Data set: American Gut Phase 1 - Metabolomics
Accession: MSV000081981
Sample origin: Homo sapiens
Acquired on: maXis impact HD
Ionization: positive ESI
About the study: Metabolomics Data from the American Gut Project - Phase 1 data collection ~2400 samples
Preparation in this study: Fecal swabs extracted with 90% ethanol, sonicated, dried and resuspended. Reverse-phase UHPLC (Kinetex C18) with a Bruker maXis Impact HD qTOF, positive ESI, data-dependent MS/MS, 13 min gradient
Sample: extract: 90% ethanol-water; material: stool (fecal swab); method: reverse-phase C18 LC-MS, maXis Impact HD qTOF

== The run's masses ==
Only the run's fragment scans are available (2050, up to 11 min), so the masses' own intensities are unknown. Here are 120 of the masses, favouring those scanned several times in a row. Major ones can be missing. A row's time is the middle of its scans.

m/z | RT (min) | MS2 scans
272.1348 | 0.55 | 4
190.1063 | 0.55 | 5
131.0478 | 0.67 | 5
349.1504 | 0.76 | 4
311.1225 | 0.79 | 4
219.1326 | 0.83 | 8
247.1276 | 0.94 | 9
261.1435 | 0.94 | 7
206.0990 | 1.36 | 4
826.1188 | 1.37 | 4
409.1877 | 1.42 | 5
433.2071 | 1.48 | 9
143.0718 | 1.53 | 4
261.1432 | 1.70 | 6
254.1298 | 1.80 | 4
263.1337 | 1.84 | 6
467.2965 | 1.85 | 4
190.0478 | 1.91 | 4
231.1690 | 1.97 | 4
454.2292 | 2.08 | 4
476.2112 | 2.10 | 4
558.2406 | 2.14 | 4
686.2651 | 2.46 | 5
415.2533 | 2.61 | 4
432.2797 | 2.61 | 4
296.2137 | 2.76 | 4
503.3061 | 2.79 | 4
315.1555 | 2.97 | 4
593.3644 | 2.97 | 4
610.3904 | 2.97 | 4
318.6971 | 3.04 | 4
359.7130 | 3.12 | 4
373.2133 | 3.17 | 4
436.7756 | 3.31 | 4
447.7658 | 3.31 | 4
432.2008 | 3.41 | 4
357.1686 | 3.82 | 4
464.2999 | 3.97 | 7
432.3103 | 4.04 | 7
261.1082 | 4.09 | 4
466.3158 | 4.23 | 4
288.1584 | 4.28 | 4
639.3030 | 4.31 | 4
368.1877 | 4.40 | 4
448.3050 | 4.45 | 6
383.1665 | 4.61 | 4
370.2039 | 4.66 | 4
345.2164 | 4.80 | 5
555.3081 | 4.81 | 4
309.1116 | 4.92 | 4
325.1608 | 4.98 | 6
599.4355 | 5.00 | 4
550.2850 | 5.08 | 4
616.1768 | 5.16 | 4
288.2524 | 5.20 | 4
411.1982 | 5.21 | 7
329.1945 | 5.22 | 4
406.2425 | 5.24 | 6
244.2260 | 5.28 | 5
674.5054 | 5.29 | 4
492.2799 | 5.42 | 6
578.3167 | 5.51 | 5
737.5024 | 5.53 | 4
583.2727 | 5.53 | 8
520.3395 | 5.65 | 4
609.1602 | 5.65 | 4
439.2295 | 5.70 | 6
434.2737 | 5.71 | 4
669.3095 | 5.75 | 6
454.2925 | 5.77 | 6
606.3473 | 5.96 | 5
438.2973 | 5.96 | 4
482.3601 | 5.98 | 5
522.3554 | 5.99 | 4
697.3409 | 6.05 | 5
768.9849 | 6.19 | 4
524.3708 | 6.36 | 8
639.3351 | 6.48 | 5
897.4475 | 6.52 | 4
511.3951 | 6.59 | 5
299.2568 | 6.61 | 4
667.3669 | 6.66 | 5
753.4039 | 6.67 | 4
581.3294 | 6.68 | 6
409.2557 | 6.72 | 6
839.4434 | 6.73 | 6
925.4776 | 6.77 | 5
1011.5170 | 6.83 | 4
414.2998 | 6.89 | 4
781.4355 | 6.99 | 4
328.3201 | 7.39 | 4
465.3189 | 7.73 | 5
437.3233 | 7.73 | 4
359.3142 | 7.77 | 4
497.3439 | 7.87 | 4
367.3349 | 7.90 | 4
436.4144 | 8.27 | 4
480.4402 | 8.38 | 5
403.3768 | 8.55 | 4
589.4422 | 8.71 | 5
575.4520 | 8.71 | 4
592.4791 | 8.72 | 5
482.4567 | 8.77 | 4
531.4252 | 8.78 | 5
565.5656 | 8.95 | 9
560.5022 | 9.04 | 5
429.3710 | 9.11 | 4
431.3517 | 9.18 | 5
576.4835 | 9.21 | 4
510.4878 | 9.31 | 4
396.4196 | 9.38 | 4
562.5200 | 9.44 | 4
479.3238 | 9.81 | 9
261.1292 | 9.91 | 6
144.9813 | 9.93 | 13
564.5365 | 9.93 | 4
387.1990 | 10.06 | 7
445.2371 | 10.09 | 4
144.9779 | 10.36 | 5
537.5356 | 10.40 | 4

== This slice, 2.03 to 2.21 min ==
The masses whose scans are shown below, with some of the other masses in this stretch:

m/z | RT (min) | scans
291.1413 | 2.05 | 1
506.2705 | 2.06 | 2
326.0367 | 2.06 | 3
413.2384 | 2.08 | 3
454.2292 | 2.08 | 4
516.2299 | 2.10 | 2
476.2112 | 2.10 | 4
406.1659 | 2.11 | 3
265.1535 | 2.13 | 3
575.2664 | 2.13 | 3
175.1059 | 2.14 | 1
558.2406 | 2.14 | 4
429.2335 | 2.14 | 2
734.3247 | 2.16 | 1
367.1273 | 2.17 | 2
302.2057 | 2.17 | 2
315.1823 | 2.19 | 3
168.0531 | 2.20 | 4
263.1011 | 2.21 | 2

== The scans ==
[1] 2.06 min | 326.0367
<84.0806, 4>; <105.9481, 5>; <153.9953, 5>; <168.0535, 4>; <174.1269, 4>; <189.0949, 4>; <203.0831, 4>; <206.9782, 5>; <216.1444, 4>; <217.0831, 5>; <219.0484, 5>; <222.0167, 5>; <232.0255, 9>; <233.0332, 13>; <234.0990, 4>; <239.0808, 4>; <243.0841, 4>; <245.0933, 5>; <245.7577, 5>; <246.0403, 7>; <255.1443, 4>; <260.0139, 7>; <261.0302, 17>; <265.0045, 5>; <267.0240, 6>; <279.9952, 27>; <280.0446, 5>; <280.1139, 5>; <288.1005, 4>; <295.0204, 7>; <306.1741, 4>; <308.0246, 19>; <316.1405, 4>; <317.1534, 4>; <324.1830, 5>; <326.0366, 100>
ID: Ion formula probably C11H12N5O3S2+.

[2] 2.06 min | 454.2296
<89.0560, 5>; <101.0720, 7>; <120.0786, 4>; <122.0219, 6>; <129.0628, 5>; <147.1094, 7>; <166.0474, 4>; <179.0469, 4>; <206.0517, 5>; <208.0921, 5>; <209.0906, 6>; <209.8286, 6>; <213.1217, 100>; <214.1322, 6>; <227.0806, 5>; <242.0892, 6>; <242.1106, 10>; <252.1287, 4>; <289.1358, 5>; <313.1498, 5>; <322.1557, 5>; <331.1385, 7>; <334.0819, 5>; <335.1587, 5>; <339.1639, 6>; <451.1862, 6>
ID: Likely formula C20H31N5O7 ([M+H]+, ion C20H32N5O7+). A better scan would help confirm this. (p = 0.89).
Possible structures for C20H31N5O7 [M+H]+ (probability): CC(=O)NC(C)C(=O)NC(CCC(N)=O)C(=O)N1CCCC1C(=O)N1CCCC1C(=O)O (in silico) 0.16; not listed 0.84
Peak assignments: 339.1639: C15H23N4O5+; 335.1587: C17H23N2O5+; 322.1557: C12H24N3O7+; 289.1358: C12H21N2O6+; 252.1287: C7H18N5O5+; 242.1106: C10H16N3O4+; 242.0892: C13H12N3O2+; 227.0806: C13H11N2O2+; 214.1322: C13H16N3+; 213.1217: C10H17N2O3+; 209.0906: C10H13N2O3+; 208.0921: C6H14N3O5+; 179.0469: C13H7O+; 122.0219: C6H4NO2+; 120.0786: C8H10N+

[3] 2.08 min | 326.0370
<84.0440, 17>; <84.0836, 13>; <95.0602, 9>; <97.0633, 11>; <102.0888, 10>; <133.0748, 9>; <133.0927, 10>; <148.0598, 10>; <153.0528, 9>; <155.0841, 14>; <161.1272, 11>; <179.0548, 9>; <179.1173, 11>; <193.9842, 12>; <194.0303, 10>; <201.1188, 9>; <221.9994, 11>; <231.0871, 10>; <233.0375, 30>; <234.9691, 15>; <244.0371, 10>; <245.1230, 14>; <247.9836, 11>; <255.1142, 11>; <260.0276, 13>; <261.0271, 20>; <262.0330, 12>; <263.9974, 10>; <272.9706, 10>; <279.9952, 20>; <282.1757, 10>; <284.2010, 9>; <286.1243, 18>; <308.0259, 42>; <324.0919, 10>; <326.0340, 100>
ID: Ion formula probably C11H12N5O3S2+. A better scan would help confirm this.

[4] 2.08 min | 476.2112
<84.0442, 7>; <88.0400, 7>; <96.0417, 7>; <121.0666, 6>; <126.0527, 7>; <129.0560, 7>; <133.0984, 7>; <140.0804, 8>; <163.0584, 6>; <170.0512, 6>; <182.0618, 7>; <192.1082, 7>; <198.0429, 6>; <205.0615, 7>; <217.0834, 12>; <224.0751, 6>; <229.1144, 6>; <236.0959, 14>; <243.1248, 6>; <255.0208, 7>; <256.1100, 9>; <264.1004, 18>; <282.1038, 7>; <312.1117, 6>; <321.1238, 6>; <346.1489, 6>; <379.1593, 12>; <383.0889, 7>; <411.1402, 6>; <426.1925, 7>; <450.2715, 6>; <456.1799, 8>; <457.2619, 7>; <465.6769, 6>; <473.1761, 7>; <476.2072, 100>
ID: Appears at about the same time as scan 2, and the two masses fit one molecule, C20H31N5O7, as [M+H]+ there and [M+Na]+ here. The ion is then C20H31N5NaO7+.
Peak assignments: 476.2072: precursor; 379.1593: C17H23N4O6+; 312.1117: C11H19N3NaO6+; 264.1004: C17H14NO2+; 229.1144: C8H18N2NaO4+; 140.0804: C6H10N3O+; 96.0417: C3H7NNaO+; 84.0442: C4H6NO+

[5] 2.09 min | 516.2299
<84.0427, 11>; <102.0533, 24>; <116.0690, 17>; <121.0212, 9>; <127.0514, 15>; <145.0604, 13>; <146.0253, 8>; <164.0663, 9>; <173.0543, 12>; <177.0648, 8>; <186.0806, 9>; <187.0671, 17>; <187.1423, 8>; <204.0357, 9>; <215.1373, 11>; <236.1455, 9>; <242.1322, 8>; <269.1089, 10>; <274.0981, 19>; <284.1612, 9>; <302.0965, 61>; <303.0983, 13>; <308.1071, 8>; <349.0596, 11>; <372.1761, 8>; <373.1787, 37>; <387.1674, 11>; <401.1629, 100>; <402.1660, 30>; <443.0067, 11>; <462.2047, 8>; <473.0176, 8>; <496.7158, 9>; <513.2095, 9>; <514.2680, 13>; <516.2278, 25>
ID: Low-mass fragments fit 116.0690 C5H10NO2+, 102.0533 C4H8NO2+. No formula scored well. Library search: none.

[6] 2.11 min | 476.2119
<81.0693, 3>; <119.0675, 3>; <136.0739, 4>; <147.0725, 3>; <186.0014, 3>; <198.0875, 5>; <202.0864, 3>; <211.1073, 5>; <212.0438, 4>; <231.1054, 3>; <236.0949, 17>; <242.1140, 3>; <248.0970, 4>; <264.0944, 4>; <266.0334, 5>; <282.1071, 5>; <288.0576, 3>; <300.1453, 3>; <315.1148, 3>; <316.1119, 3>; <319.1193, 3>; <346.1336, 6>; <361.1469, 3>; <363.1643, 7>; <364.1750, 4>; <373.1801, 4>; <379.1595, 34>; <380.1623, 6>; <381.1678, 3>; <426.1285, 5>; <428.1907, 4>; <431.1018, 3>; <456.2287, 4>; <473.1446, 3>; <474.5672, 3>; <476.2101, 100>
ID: Elutes with scan 2, and the two masses fit one molecule, C20H31N5O7, as [M+H]+ there and [M+Na]+ here. That would make the ion C20H31N5NaO7+.
Peak assignments: 476.2101: precursor; 379.1595: C17H23N4O6+; 373.1801: C17H26N4NaO4+; 363.1643: C17H23N4O5+; 319.1193: C9H20N4NaO7+; 288.0576: C11H11N3NaO5+; 198.0875: C11H13NNaO+; 136.0739: C8H10NO+; 81.0693: C6H9+

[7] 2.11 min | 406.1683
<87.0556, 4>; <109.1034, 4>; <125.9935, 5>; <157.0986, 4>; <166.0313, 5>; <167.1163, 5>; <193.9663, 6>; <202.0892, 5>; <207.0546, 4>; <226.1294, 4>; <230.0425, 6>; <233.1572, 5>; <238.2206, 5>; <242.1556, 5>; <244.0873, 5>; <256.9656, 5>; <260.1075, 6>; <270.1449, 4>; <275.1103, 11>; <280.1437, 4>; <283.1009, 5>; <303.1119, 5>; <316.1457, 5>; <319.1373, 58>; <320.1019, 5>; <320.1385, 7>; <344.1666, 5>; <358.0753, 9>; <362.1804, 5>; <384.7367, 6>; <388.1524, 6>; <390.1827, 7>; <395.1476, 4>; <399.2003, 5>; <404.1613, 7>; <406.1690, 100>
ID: Losses from the precursor: C6H10O4 to 260.1075. Low-mass fragments fit 87.0556 C3H7N2O+. No formula scored well. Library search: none.

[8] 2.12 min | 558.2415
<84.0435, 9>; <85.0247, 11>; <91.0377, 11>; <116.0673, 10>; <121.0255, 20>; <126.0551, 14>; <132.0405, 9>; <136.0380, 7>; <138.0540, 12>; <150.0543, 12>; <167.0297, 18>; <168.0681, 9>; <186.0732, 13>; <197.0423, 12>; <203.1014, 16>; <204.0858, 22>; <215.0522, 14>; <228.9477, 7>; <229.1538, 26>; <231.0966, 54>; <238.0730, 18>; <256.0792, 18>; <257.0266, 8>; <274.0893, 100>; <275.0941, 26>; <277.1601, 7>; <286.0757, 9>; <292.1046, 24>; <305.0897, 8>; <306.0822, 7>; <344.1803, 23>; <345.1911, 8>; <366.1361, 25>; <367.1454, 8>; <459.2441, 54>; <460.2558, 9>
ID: Low-mass fragments fit 126.0551 C6H8NO2+, 91.0377 C3H7O3+, 84.0435 C4H6NO+. No formula scored well. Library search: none.

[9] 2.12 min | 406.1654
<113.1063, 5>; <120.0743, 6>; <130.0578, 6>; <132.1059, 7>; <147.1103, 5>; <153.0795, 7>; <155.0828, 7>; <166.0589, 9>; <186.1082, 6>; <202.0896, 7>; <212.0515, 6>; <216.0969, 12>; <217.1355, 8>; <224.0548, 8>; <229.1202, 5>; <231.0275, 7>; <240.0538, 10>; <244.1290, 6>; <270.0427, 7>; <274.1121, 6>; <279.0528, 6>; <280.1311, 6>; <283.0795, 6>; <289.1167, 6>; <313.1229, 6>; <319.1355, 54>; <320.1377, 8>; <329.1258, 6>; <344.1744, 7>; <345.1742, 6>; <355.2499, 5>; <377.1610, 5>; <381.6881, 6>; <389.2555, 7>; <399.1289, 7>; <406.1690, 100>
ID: Low-mass fragments fit 147.1103 C6H15N2O2+, 113.1063 C6H13N2+. No formula scored well. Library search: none.

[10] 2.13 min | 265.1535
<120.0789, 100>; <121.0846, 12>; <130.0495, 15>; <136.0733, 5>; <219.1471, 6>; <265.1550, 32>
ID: [M+H]+ of C14H20N2O3; a weak lead is Phenylalanylvaline, CC(C)C(NC(=O)C(N)Cc1ccccc1)C(=O)O or something close to it. (p = 0.60). Likely class: Carboxylic acids and derivatives.
Peak assignments: 265.1550: precursor; 219.1471: C13H19N2O+; 136.0733: C8H10NO+; 130.0495: C5H8NO3+; 120.0789: C8H10N+

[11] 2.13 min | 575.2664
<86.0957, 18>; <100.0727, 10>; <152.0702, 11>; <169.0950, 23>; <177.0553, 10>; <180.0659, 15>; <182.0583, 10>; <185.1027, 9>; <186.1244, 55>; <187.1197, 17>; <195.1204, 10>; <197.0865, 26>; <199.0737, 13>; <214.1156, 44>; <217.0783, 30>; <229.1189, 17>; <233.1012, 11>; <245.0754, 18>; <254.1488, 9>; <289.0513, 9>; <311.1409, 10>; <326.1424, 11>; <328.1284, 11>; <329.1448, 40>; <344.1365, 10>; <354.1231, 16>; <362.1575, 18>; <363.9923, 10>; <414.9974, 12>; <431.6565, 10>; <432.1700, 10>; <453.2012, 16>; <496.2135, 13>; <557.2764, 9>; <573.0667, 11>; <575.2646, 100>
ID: Low-mass fragments fit 152.0702 C8H10NO2+, 86.0957 C5H12N+. Commonly read as 86.0957 (leucine or isoleucine immonium), though other structures fit. No formula scored well. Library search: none.

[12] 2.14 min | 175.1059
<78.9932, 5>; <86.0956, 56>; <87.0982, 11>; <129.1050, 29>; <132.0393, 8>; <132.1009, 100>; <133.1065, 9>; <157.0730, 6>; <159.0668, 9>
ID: Low-mass fragments fit 86.0956 C5H12N+. Commonly read as 86.0956 (leucine or isoleucine immonium), though other structures fit. Formula candidates: C7H15N2O3+ 0.20. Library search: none.

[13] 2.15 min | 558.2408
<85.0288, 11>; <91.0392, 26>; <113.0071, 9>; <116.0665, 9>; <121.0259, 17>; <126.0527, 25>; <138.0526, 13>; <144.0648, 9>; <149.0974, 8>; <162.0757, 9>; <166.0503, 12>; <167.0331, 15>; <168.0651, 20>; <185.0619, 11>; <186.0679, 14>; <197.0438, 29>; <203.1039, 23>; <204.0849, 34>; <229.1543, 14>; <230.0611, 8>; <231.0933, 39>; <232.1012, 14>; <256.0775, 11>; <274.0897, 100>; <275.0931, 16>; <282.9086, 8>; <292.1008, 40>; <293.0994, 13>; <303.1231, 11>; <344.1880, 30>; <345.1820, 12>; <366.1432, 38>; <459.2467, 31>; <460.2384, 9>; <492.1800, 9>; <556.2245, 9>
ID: Low-mass fragments fit 144.0648 C6H10NO3+, 85.0288 C4H5O2+. No formula scored well. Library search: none.

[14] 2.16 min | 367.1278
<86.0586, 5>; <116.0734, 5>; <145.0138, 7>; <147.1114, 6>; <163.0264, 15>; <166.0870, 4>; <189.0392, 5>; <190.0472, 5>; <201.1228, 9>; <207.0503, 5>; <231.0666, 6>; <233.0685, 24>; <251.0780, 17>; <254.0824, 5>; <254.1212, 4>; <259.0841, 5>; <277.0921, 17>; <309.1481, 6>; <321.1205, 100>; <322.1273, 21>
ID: Likely formula C18H17F3N2O3 ([M+H]+, ion C18H18F3N2O3+). A better scan would help confirm this. (p = 0.77).
Possible structures for C18H17F3N2O3 [M+H]+ (probability): Ridogrel, O=C(O)CCCCON=C(c1cccnc1)c1cccc(C(F)(F)F)c1 0.25; not listed 0.75
Peak assignments: 321.1205: C17H16F3N2O+; 277.0921: C15H12F3N2+; 259.0841: C14H12FN2O2+; 166.0870: C6H13FNO3+; 147.1114: C6H15N2O2+; 86.0586: C4H8NO+

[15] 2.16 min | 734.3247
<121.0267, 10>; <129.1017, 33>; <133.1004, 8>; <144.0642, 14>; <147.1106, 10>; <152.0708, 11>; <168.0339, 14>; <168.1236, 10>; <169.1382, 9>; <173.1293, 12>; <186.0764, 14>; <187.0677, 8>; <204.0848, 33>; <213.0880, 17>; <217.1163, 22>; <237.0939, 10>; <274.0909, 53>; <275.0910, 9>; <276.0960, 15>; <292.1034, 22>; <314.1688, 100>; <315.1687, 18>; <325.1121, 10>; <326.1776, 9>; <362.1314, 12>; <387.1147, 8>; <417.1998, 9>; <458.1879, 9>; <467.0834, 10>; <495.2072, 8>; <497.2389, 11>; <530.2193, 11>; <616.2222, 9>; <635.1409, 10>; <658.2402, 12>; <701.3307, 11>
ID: Low-mass fragments fit 147.1106 C6H15N2O2+, 144.0642 C6H10NO3+, 133.1004 C10H13+. No formula scored well. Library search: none.

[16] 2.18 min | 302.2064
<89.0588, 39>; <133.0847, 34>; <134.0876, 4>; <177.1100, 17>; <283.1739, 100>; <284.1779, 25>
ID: Likely magnesium adduct ion: MgC16H31O2Na+. (p = 0.53)

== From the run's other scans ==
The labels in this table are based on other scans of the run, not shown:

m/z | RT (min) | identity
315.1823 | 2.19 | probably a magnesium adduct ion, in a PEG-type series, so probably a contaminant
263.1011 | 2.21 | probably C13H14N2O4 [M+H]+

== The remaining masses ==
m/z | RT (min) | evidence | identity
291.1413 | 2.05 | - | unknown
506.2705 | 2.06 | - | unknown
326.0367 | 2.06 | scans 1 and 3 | tentatively C11H12N5O3S2+
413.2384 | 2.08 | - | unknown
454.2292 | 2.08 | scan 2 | probably C20H31N5O7 [M+H]+
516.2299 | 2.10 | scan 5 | unknown
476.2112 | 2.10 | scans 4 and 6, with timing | probably [M+Na]+ of the molecule that gives 454.2292 (C20H31N5O7)
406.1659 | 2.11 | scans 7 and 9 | unknown
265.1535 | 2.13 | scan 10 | tentatively Phenylalanylvaline or an isomer, C14H20N2O3 [M+H]+
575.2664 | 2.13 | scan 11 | unknown
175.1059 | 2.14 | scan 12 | unknown
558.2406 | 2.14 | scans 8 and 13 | unknown
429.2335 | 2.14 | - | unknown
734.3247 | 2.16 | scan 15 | unknown
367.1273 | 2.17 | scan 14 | probably C18H17F3N2O3 [M+H]+
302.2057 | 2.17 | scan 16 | probably a magnesium adduct ion
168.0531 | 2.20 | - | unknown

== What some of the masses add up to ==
- At 2.08 min, 2 masses probably come from one molecule, C20H31N5O7: 454.2292 [M+H]+ and 476.2112 [M+Na]+.